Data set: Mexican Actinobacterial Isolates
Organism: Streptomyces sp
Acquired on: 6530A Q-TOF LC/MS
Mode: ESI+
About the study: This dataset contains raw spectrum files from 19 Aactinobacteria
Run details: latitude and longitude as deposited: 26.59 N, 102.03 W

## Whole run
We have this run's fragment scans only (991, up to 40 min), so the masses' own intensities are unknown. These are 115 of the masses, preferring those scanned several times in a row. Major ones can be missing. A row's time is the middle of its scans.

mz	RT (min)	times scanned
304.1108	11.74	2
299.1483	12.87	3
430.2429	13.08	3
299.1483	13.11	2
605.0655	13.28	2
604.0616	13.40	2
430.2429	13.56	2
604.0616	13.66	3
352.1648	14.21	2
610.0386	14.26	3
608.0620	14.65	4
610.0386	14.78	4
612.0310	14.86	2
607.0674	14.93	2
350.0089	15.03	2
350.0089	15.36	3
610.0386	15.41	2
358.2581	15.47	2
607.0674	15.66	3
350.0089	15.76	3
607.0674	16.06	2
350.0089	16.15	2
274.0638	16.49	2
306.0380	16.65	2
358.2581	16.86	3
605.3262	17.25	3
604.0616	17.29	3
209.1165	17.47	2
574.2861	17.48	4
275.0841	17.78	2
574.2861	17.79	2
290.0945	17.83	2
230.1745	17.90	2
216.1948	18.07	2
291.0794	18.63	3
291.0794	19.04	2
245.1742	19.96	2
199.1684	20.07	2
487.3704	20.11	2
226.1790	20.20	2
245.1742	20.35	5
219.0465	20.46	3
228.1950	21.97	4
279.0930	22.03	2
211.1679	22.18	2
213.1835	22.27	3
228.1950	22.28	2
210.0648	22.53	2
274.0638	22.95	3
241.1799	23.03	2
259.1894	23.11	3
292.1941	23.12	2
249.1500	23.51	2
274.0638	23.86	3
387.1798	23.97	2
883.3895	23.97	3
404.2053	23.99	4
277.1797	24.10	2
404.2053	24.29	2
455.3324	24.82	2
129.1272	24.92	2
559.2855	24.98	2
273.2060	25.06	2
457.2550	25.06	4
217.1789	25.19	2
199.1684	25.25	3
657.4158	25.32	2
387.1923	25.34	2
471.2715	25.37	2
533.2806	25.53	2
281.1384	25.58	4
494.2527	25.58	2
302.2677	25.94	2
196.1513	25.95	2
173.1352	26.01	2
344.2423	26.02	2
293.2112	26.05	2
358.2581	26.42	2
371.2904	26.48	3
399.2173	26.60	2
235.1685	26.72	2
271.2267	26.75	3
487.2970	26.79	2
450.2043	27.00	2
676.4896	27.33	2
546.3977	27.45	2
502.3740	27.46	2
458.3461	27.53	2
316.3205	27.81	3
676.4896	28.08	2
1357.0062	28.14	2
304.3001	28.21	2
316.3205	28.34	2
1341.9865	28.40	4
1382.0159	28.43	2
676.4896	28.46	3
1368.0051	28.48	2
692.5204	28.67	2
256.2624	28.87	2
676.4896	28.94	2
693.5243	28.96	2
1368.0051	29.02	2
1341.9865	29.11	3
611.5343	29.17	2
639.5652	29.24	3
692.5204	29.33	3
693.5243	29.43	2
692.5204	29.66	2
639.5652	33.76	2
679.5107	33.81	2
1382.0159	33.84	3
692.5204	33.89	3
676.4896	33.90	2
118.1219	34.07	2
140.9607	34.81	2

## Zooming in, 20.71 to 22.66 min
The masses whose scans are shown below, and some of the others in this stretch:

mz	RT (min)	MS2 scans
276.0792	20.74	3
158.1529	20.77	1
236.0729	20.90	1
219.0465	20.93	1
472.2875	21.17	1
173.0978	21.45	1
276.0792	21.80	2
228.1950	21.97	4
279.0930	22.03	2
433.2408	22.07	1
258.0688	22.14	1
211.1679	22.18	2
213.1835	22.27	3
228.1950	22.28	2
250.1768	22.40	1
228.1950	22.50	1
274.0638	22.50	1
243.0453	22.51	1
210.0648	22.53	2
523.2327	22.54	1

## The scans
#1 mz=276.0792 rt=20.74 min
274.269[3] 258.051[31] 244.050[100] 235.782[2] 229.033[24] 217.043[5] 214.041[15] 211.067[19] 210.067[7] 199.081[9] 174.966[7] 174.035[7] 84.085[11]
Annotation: Tentative composition C13H14N3O2S+. Some main peaks are unassigned, so the spectrum may be mixed.

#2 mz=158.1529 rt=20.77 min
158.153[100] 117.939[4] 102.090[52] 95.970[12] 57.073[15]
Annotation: Tentative composition C9H20NO+.
Assigned peaks: 102.090 = C5H12NO+; 158.153 = C9H20NO+ precursor
Candidates for C9H19NO [M+H]+, with the chance of each: N,N-dibutylformamide, CCCCN(C=O)CCCC (28%); N-tert-butyl-2,2-dimethylpropanamide, CC(C)(C)NC(=O)C(C)(C)C (4%); other (68%)

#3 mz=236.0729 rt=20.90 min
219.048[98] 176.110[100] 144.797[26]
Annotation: Composition C12H14NO2S+; not identified further. A better scan would help confirm this. Some main peaks are unassigned, so the spectrum may be mixed.

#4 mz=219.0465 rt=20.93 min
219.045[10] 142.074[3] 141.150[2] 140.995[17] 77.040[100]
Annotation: [M+H]+ of C12H10O2S, probably Diphenylsulfone, O=S(=O)(c1ccccc1)c1ccccc1.
Candidates for C12H10O2S [M+H]+, with the chance of each: Diphenylsulfone, O=S(=O)(c1ccccc1)c1ccccc1 (73%); other (27%)

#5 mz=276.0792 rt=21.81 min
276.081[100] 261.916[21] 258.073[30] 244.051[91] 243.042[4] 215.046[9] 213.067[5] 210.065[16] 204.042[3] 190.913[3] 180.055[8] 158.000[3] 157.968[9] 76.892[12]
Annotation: [M+H]+ of C13H13N3O2S; best candidate, uncertain: Collismycin A, COc1cc(-c2ccccn2)nc(C=NO)c1SC. Class: Pyridines and derivatives. A better scan would help confirm this.
Assigned peaks: 180.055 = C11H6N3+; 210.065 = C12H8N3O+; 244.051 = C12H10N3OS+; 276.081 = C13H14N3O2S+ precursor
Candidates for C13H13N3O2S [M+H]+, with the chance of each: Collismycin A, COc1cc(-c2ccccn2)nc(C=NO)c1SC (65%); other (35%)

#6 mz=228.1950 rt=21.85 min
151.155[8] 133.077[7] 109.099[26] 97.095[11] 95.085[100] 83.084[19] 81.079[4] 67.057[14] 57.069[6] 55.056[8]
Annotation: Composition C13H26NO2+; not identified further.
Assigned peaks: 55.056 = C4H7+; 57.069 = C4H9+; 83.084 = C6H11+; 95.085 = C7H11+; 109.099 = C8H13+

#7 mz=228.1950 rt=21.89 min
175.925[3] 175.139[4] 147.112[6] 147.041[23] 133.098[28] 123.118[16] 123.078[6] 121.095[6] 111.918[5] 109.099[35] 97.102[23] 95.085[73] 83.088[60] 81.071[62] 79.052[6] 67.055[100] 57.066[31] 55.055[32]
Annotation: Composition C13H26NO2+; not identified further.
Assigned peaks: 55.055 = C4H7+; 67.055 = C5H7+; 81.071 = C6H9+; 95.085 = C7H11+; 97.102 = C7H13+; 109.099 = C8H13+; 123.118 = C9H15+

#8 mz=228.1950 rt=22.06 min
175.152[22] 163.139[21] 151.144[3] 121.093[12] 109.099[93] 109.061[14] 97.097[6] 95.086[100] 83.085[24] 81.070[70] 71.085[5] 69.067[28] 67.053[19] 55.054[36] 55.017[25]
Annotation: Composition C13H26NO2+; not identified further.
Assigned peaks: 55.017 = C3H3O+; 55.054 = C4H7+; 67.053 = C5H7+; 71.085 = C5H11+; 81.070 = C6H9+; 83.085 = C6H11+; 95.086 = C7H11+; 109.099 = C8H13+

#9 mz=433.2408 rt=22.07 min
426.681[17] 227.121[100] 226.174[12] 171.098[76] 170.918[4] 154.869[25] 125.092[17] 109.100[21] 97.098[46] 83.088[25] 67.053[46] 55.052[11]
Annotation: Tentative composition C21H37O9+. A better scan would help confirm this. Some main peaks are unassigned, so the spectrum may be mixed.

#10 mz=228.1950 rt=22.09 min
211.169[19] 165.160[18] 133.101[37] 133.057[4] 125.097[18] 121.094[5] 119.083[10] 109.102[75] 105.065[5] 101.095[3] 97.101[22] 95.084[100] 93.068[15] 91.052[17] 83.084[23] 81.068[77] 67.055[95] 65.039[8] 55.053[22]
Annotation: Composition C13H26NO2+; not identified further.
Assigned peaks: 55.053 = C4H7+; 65.039 = C5H5+; 67.055 = C5H7+; 83.084 = C6H11+; 93.068 = C7H9+; 95.084 = C7H11+; 97.101 = C7H13+; 109.102 = C8H13+; 125.097 = C8H13O+; 133.101 = C10H13+; 211.169 = C13H23O2+

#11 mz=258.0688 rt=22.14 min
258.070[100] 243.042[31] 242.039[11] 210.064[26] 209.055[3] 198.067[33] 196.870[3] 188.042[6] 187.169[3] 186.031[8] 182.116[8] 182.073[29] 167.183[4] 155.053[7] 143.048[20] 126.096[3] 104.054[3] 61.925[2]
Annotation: C13H12N3OS+; most likely C13H11N3OS as [M+H]+. No structure assigned.

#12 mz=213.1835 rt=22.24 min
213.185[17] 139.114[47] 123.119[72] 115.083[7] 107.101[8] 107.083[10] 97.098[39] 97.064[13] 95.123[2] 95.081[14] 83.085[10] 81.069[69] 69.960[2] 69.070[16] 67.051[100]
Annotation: Composition C13H25O2+; not identified further. A better scan would help confirm this. Some main peaks are unassigned, so the spectrum may be mixed.

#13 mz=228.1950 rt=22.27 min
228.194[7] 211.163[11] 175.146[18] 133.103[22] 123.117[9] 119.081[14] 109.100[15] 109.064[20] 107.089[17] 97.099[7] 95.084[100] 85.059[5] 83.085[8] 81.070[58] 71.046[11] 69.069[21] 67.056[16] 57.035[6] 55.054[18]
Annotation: Composition C13H26NO2+; not identified further.
Assigned peaks: 55.054 = C4H7+; 57.035 = C3H5O+; 69.069 = C5H9+; 81.070 = C6H9+; 83.085 = C6H11+; 95.084 = C7H11+; 109.064 = C7H9O+; 109.100 = C8H13+; 123.117 = C9H15+; 175.146 = C13H19+; 228.194 = C13H26NO2+ precursor

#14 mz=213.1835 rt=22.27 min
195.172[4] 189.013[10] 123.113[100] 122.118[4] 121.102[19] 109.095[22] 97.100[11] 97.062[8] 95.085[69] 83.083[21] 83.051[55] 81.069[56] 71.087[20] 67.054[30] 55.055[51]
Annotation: Composition C13H25O2+; not identified further. A better scan would help confirm this.
Assigned peaks: 55.055 = C4H7+; 67.054 = C5H7+; 71.087 = C5H11+; 81.069 = C6H9+; 95.085 = C7H11+; 97.100 = C7H13+; 195.172 = C13H23O+

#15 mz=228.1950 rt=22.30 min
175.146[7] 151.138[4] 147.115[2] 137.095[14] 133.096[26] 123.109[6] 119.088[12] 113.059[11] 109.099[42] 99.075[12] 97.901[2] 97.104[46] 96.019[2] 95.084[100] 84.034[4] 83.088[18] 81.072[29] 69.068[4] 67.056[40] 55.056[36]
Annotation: Composition C13H26NO2+; not identified further. A better scan would help confirm this. Some main peaks are unassigned, so the spectrum may be mixed.

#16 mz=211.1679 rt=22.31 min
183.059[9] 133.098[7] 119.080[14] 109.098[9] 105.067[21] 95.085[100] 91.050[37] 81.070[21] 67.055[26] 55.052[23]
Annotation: Composition C13H23O2+; not identified further. A better scan would help confirm this.
Assigned peaks: 67.055 = C5H7+; 81.070 = C6H9+; 95.085 = C7H11+

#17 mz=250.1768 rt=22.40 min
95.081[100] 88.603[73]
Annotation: Composition C13H25NNaO2+; not identified further. This ion alone may not settle the call.

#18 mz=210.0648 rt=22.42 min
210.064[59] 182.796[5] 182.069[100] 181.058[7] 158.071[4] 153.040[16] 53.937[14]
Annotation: Tentative composition C12H8N3O+. Possibly formed in the source.
Assigned peaks: 182.069 = C11H8N3+; 210.064 = C12H8N3O+ precursor

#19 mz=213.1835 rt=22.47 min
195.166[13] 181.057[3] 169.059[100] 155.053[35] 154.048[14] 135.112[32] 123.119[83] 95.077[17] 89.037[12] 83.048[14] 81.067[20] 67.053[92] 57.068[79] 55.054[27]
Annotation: Composition C13H25O2+; not identified further. A better scan would help confirm this. Some main peaks are unassigned, so the spectrum may be mixed.

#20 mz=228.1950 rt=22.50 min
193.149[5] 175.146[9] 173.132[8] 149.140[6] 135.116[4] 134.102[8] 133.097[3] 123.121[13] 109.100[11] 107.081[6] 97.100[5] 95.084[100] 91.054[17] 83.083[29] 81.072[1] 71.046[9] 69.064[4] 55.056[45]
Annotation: Composition C13H26NO2+; not identified further.
Assigned peaks: 55.056 = C4H7+; 91.054 = C7H7+; 95.084 = C7H11+; 97.100 = C7H13+; 109.100 = C8H13+; 175.146 = C13H19+

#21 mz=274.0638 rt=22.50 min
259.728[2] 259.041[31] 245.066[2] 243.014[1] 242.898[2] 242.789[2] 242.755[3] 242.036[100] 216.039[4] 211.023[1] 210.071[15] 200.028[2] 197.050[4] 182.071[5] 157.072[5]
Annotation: Mass differences fit CH4O to 242.036. Formula candidates: C13H12N3O2S+, score 0.70. If right, neutral C13H11N3O2S, [M+H]+. If C13H12N3O2S+: peaks explained: 242.036 C12H8N3OS+, 182.071 C11H8N3+.

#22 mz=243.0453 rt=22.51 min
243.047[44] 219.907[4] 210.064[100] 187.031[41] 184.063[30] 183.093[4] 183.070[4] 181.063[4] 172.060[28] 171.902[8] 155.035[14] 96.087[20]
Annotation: Unassigned.

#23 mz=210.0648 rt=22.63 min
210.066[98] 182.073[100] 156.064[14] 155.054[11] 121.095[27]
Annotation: Tentative composition C12H8N3O+. A better scan would help confirm this.
Assigned peaks: 182.073 = C11H8N3+; 210.066 = C12H8N3O+ precursor

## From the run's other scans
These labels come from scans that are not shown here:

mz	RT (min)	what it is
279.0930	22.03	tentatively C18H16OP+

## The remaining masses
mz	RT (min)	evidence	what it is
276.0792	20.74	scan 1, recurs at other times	tentatively C13H14N3O2S+ (the spectrum may be mixed) (perhaps background, or a peak's tail)
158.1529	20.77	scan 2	tentatively C9H20NO+
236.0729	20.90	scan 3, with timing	probably [M+NH4]+ of the molecule that gives 219.0465 (likely Diphenylsulfone), usually a lab contaminant
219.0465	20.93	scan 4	likely Diphenylsulfone, C12H10O2S [M+H]+, usually a lab contaminant
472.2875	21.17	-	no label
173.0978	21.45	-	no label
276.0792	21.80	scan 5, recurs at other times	tentatively Collismycin A, C13H13N3O2S [M+H]+ (perhaps background, or a peak's tail)
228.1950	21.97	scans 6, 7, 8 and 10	C13H26NO2+
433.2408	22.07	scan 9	tentatively C21H37O9+ (the spectrum may be mixed)
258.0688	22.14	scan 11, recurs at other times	probably C13H11N3OS [M+H]+ (perhaps background, or a peak's tail)
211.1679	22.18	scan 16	probably C13H23O2+
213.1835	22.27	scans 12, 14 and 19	probably C13H25O2+ (the spectrum may be mixed)
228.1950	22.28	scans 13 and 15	C13H26NO2+
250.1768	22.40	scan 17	probably C13H25NNaO2+
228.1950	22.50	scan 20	C13H26NO2+
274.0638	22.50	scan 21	no label
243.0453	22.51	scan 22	no label
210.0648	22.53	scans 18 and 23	tentatively C12H8N3O+
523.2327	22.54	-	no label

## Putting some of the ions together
- At 20.93 min, 2 masses probably come from one molecule, likely Diphenylsulfone (C12H10O2S), usually a lab contaminant: 219.0465 [M+H]+ and 236.0729 [M+NH4]+.